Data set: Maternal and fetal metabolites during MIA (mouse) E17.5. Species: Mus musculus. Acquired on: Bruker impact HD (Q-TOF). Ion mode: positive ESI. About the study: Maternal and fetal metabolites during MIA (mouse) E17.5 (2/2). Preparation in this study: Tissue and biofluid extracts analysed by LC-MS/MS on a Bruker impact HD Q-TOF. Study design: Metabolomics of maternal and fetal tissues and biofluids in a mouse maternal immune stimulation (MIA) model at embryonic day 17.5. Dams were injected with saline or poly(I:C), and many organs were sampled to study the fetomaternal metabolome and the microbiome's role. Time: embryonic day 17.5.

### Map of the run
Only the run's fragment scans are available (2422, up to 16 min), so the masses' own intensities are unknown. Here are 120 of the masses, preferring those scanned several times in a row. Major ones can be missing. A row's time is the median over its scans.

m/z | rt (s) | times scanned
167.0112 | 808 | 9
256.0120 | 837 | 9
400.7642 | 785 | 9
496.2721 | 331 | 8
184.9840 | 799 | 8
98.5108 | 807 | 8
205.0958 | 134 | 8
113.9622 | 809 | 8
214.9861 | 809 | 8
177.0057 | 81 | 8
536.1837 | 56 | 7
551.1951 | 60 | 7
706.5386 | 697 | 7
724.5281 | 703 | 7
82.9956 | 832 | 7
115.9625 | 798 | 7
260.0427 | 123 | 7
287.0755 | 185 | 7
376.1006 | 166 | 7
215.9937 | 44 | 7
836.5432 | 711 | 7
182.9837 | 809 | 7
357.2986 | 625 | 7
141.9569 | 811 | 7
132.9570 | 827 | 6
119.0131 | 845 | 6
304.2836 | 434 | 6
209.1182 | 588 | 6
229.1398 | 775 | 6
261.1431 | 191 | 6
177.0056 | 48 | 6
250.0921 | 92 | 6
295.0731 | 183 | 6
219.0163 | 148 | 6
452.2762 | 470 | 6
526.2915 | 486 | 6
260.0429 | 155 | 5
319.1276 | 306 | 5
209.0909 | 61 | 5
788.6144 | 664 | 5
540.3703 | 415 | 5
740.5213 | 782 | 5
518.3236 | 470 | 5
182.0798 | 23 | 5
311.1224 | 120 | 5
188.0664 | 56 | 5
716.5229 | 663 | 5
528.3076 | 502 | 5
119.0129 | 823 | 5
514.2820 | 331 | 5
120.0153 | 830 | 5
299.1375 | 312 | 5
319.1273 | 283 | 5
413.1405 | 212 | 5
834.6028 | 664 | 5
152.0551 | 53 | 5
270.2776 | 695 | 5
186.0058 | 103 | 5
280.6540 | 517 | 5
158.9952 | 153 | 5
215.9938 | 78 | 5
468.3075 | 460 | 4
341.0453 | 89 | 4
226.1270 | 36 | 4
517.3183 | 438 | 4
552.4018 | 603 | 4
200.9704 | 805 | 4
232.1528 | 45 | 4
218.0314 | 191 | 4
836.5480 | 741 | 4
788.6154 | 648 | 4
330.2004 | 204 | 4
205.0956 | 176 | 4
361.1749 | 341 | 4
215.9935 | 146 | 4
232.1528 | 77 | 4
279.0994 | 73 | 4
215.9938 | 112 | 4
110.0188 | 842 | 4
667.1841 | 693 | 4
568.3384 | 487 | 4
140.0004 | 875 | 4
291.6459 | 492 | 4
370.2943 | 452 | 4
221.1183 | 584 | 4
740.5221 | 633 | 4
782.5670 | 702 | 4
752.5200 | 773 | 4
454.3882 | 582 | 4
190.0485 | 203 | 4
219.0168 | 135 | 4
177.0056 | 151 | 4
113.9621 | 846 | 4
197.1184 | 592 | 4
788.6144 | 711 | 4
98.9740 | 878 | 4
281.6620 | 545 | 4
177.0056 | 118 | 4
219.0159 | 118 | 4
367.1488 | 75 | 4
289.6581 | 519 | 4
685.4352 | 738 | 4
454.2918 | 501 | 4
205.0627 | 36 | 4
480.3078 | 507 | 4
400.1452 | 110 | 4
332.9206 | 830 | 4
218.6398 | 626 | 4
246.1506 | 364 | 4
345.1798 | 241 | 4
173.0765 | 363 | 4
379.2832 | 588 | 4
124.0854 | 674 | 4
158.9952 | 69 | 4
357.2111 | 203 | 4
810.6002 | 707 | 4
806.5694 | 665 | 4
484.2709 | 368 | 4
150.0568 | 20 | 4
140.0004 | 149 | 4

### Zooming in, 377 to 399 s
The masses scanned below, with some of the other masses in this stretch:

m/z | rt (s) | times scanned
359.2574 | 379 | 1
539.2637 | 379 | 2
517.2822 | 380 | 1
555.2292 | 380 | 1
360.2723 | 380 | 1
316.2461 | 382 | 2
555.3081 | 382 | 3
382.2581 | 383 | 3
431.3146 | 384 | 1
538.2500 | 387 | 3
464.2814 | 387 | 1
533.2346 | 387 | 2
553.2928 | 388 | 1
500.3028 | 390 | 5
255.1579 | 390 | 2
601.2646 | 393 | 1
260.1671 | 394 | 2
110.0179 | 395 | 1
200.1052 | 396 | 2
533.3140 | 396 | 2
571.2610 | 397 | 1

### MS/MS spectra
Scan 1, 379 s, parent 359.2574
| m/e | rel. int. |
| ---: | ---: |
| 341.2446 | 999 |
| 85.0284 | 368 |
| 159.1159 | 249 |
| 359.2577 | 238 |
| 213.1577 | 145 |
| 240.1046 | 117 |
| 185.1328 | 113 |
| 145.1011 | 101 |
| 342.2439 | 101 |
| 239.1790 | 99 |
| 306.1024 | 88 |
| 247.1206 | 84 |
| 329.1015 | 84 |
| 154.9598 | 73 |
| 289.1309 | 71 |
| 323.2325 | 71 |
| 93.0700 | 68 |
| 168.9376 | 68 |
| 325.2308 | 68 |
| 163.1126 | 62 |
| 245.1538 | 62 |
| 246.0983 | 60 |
Composition C23H35O3+; not identified further. Estimated probability 0.99. Likely class: Steroids and steroid derivatives.
Annotated peaks: 359.2577 = precursor | 341.2446 = C23H33O2+ (H2O lost) | 323.2325 = C23H31O+ (2 H2O lost) | 239.1790 = C18H23+ | 159.1159 = C12H15+ | 93.0700 = C7H9+ | 85.0284 = C4H5O2+
Structure candidates for C23H38O5 [M+H-2H2O]+, most likely first: Norcholic acid, CC(CC(=O)O)C1CCC2C3C(O)CC4CC(O)CCC4(C)C3CC(O)C12C 15% | other 85%

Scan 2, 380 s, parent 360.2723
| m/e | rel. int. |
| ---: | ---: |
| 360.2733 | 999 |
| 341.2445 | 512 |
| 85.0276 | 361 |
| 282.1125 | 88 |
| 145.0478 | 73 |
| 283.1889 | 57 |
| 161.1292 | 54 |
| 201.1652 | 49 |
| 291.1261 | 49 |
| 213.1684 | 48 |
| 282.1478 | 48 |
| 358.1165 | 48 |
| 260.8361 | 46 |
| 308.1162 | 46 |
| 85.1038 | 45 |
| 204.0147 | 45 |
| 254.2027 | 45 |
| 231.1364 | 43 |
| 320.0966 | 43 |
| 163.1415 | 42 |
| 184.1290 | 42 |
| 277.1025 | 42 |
By mass alone: 85.0276 C4H5O2+. Formula: undetermined. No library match.

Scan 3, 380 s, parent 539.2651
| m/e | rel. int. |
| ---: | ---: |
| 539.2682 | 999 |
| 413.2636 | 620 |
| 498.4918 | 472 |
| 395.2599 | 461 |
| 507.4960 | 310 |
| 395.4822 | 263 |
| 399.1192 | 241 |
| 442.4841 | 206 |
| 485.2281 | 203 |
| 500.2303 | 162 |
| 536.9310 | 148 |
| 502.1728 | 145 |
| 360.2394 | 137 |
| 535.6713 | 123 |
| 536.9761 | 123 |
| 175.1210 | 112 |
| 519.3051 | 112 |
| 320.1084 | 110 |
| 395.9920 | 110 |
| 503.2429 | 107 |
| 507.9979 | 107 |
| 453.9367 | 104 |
Precursor loses 2 H2O to 503.2429, 3 H2O to 485.2281. Formula: undetermined. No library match.

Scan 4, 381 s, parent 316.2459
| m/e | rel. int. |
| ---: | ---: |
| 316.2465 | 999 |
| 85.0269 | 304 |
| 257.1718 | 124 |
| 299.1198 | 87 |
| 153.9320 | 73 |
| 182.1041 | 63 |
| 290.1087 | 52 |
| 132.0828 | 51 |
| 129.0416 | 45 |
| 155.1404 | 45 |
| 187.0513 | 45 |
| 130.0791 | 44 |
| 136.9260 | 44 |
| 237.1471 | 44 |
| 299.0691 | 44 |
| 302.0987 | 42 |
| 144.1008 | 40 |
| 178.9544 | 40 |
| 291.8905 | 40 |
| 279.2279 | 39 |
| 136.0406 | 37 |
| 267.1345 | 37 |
CAR 10:0, C17H33NO4, [M+H]+; acylcarnitine by its class-specific fragments.
Annotated peaks: 316.2465 = precursor | 257.1718 = C14H25O4+ (C3H9N lost) | 144.1008 = C7H14NO2+ | 85.0269 = C4H5O2+

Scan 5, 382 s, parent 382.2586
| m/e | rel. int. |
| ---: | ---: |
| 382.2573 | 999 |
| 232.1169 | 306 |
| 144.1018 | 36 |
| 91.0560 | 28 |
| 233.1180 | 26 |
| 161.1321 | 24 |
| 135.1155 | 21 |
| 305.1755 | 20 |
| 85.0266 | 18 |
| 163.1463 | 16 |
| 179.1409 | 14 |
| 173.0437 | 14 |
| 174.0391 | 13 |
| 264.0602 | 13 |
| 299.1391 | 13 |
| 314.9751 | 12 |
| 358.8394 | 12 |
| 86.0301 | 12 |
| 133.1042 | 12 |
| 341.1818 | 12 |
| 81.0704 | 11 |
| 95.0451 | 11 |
Composition C21H36NO5+; not identified further. A better scan would help confirm this. Estimated probability 0.92.
Annotated peaks: 382.2573 = precursor | 232.1169 = C10H18NO5+ | 179.1409 = C12H19O+ | 174.0391 = C6H8NO5+ | 173.0437 = C7H9O5+ | 163.1463 = C12H19+ | 161.1321 = C12H17+ | 144.1018 = C7H14NO2+ | 135.1155 = C10H15+ | 85.0266 = C4H5O2+

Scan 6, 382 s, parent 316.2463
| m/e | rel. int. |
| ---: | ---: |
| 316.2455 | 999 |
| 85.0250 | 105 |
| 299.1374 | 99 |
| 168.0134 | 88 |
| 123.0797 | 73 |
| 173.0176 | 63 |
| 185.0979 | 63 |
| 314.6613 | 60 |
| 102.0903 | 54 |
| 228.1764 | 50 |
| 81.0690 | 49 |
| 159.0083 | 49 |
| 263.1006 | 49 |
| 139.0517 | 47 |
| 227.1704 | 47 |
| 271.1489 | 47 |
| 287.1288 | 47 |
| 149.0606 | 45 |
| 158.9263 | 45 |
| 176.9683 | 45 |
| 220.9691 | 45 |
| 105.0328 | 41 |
Ion formula probably C17H34NO4+. A better scan would help confirm this.

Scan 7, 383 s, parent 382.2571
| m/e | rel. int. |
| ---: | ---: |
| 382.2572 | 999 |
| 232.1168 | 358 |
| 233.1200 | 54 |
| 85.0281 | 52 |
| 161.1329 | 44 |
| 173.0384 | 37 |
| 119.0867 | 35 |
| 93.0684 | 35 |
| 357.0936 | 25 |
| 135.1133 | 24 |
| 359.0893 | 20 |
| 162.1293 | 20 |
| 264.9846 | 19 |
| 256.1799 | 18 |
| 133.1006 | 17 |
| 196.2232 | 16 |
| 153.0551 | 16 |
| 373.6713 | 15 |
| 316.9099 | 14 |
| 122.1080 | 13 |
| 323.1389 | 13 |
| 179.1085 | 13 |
Ion C21H36NO5+, likely [M+H]+ of C21H35NO5; structure open. A better scan would help confirm this. Estimated probability 0.72.
Annotated peaks: 382.2572 = precursor | 232.1168 = C10H18NO5+ | 133.1006 = C10H13+ | 93.0684 = C7H9+ | 85.0281 = C4H5O2+

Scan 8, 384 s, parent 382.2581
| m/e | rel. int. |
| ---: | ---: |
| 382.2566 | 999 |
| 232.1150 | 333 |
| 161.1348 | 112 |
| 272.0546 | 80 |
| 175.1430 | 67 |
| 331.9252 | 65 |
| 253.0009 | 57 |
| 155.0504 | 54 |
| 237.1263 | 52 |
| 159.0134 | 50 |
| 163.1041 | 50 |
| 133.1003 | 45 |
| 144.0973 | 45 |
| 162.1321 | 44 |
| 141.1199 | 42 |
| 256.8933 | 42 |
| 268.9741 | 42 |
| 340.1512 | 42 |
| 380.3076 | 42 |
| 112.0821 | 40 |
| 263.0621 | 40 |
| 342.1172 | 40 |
Composition C21H36NO5+; not identified further. A better scan would help confirm this.

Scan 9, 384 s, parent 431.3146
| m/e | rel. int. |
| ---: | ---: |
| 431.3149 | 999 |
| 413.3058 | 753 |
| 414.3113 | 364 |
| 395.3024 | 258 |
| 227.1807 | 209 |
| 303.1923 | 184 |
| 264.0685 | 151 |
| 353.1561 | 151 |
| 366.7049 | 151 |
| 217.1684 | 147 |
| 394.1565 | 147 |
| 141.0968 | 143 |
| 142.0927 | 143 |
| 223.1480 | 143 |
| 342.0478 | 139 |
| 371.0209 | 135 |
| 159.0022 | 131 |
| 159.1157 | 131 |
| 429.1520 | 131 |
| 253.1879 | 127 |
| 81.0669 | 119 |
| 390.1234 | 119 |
Ion formula probably C27H43O4+. Much of the strong signal is not assigned to this ion.

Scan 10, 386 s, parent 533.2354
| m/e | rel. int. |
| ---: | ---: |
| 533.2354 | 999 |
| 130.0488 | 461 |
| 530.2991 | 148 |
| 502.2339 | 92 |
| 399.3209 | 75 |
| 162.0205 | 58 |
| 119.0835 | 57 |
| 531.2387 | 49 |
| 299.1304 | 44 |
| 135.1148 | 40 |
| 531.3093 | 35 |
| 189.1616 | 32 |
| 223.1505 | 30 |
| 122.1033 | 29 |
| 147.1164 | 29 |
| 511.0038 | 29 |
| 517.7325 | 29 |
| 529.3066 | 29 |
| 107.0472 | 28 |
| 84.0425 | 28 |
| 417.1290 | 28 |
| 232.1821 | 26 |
By mass alone: 147.1164 C11H15+, 130.0488 C5H8NO3+. Formula: undetermined. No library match.

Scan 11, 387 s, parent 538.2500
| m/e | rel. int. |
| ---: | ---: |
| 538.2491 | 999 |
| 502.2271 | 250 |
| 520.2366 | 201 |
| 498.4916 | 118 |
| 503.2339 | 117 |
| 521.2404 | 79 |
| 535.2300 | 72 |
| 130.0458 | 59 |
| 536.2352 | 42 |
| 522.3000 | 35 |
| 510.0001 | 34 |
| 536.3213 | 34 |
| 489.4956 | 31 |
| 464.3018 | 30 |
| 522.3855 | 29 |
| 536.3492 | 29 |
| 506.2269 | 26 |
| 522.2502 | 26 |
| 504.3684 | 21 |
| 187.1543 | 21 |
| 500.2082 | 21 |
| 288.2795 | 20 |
Precursor loses H2O to 520.2366, 2 H2O to 502.2271. Formula: undetermined. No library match.

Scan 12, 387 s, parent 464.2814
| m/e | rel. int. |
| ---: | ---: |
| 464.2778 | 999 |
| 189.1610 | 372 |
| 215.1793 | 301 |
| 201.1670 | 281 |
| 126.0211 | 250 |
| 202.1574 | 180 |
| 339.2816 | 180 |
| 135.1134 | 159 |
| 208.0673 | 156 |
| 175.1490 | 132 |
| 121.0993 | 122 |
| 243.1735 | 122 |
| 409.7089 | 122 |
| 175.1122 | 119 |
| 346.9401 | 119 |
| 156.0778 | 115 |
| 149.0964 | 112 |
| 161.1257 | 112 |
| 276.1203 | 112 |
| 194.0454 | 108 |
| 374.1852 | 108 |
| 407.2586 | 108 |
Ion formula probably C26H42NO4S+. Possibly formed in the source.

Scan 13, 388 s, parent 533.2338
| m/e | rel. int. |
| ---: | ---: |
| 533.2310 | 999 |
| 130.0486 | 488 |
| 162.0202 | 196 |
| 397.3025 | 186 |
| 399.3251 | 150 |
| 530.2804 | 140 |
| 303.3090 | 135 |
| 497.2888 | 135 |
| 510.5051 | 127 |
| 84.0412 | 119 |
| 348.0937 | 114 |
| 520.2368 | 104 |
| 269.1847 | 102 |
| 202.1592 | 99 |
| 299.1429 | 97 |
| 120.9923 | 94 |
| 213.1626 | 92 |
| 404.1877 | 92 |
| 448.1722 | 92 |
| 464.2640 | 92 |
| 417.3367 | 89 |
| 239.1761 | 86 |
Precursor loses C5H7NO3 to 404.1877. By mass alone: 130.0486 C5H8NO3+. Formula: undetermined. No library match.

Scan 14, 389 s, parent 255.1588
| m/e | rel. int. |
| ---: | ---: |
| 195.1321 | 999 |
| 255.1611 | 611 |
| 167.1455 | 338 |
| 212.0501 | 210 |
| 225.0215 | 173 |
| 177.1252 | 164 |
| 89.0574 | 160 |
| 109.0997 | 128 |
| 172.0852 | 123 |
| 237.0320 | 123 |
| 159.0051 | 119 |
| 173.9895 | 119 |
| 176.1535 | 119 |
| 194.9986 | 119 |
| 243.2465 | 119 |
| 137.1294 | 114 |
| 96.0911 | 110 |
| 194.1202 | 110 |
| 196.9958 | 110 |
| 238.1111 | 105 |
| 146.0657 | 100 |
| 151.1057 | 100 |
Precursor loses C6H10O4 to 109.0997. By mass alone: 109.0997 C8H13+. Formula: undetermined. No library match.

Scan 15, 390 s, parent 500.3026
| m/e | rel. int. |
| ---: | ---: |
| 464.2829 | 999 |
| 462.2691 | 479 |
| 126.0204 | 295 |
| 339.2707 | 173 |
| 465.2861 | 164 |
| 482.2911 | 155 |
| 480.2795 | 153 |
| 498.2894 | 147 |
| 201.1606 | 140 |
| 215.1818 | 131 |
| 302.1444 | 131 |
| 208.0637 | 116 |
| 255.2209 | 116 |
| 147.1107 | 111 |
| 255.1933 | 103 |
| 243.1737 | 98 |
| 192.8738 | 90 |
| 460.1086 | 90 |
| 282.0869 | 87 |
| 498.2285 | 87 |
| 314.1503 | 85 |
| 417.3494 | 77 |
Composition C26H46NO6S+; not identified further.

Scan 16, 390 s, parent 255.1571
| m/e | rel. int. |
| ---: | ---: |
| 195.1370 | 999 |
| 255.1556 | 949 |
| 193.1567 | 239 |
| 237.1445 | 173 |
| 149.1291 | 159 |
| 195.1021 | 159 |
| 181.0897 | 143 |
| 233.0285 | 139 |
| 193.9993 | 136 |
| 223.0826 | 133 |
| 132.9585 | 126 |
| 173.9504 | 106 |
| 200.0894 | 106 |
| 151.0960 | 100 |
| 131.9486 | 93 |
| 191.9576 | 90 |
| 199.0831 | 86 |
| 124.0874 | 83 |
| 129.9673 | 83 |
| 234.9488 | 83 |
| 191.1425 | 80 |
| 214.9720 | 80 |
Ion formula probably C14H23O4+. The call may need more than this one scan.

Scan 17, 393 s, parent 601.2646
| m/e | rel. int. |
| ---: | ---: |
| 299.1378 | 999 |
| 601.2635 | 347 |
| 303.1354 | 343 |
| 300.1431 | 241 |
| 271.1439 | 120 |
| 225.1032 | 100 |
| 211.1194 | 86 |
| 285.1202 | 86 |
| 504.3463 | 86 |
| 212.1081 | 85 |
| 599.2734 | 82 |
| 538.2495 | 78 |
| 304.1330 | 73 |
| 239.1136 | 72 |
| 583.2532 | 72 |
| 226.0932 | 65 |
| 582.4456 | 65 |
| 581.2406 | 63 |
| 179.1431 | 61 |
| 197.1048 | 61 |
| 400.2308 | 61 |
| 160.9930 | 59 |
Ion formula probably C33H37N4O7+. Estimated probability 0.78. Likely class: Tetrapyrroles and derivatives.
Annotated peaks: 601.2635 = precursor | 583.2532 = C33H35N4O6+ (H2O lost) | 303.1354 = C21H19O2+ | 299.1378 = C17H19N2O3+ | 285.1202 = C16H17N2O3+ | 271.1439 = C21H19+ | 197.1048 = C13H13N2+

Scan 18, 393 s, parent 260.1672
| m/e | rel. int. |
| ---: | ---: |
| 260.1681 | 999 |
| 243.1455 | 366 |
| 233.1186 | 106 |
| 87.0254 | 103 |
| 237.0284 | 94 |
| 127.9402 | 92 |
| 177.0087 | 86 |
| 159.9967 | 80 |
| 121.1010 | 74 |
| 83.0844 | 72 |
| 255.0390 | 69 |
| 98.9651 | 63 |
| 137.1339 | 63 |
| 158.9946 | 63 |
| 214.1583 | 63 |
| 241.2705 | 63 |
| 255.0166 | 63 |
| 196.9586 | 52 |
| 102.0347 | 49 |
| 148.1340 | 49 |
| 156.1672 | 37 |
By mass alone: 83.0844 C6H11+. Formula: undetermined. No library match.

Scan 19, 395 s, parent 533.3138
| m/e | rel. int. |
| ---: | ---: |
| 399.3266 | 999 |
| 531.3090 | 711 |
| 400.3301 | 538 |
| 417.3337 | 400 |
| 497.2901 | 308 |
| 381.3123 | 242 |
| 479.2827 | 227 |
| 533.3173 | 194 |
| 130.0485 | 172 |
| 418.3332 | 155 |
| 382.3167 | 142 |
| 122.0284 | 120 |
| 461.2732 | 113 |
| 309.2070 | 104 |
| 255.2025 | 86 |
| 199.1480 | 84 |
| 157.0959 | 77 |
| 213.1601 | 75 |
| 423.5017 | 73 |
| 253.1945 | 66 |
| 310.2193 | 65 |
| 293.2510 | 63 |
Composition C27H49O8S+; not identified further. A better scan would help confirm this.

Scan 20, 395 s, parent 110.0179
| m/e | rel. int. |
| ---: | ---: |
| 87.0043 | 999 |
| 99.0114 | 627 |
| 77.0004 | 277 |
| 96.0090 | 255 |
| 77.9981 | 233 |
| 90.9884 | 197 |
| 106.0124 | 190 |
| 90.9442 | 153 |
Probably not a sample metabolite as such: magnesium adduct ion, MgC2H7O2Na+. Estimated probability 0.81.

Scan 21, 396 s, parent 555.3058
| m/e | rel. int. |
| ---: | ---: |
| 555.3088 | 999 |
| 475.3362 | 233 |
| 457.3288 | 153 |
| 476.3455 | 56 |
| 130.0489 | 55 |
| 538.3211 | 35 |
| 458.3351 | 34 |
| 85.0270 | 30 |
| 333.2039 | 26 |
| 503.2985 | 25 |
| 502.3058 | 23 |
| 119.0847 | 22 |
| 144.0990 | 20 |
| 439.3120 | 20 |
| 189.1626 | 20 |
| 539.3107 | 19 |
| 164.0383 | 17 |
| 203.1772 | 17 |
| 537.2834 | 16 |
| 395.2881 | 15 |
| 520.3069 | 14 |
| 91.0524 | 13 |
Precursor loses HPO3 to 475.3362, H3PO4 to 457.3288. By mass alone: 130.0489 C5H8NO3+, 119.0847 C9H11+. Formula: undetermined. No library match.

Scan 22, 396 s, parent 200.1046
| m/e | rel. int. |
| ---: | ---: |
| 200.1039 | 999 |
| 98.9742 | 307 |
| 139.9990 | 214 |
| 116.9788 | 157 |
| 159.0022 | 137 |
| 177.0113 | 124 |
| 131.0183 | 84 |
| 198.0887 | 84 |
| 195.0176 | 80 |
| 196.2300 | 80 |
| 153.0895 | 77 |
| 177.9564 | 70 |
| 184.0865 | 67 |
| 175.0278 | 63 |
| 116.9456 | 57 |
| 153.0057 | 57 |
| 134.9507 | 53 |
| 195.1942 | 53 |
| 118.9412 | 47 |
Ion formula probably C11H15NNaO+. This ion alone may not settle the call.

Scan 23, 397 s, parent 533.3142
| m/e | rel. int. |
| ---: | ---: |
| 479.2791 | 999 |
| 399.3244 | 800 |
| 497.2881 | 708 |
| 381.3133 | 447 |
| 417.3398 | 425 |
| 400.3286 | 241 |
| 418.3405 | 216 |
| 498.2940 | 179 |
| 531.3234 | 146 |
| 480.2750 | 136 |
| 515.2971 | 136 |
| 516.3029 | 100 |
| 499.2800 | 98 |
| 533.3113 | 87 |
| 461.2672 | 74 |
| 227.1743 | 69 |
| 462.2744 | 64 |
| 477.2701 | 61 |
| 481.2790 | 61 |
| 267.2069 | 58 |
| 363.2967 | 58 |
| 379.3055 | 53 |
[M+H]+ of C27H48O8S; a weak lead is 5b-Cyprinol sulfate, CC(CCCC(CO)COS(=O)(=O)O)C1CCC2C3C(O)CC4CC(O)CCC4(C)C3CC(O)C12C or something close to it. Estimated probability 0.67. Likely class: Steroids and steroid derivatives.
Annotated peaks: 533.3113 = precursor | 515.2971 = C27H47O7S+ (H2O lost) | 497.2881 = C27H45O6S+ (2 H2O lost) | 479.2791 = C27H43O5S+ (3 H2O lost) | 461.2672 = C27H41O4S+ | 399.3244 = C24H47O2S+ | 381.3133 = C24H45OS+ | 267.2069 = C20H27+

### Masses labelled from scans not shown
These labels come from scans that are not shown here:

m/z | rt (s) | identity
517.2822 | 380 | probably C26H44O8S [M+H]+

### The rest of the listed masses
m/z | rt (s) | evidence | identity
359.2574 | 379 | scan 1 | C23H35O3+
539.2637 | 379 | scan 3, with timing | probably [M+Na]+ of the molecule that gives 517.2822 (C26H44O8S)
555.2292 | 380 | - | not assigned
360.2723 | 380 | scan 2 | not assigned
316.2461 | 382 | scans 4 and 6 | CAR 10:0, C17H33NO4 [M+H]+
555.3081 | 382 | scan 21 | not assigned
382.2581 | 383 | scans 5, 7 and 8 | probably C21H35NO5 [M+H]+
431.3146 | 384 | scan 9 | tentatively C27H43O4+ (the spectrum may be mixed)
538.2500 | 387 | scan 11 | not assigned
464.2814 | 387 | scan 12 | tentatively C26H42NO4S+
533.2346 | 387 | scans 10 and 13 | not assigned
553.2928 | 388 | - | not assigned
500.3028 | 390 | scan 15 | probably C26H46NO6S+
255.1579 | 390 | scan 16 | tentatively C14H23O4+
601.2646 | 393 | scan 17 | tentatively C33H37N4O7+
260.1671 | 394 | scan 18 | not assigned
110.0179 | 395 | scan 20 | probably a magnesium adduct ion
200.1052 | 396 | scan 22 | tentatively C11H15NNaO+
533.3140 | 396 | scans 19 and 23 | tentatively 5b-Cyprinol sulfate or an isomer, C27H48O8S [M+H]+
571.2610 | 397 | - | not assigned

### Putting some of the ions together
- At 380 s, 2 masses probably come from one molecule, C26H44O8S: 517.2822 [M+H]+ and 539.2637 [M+Na]+.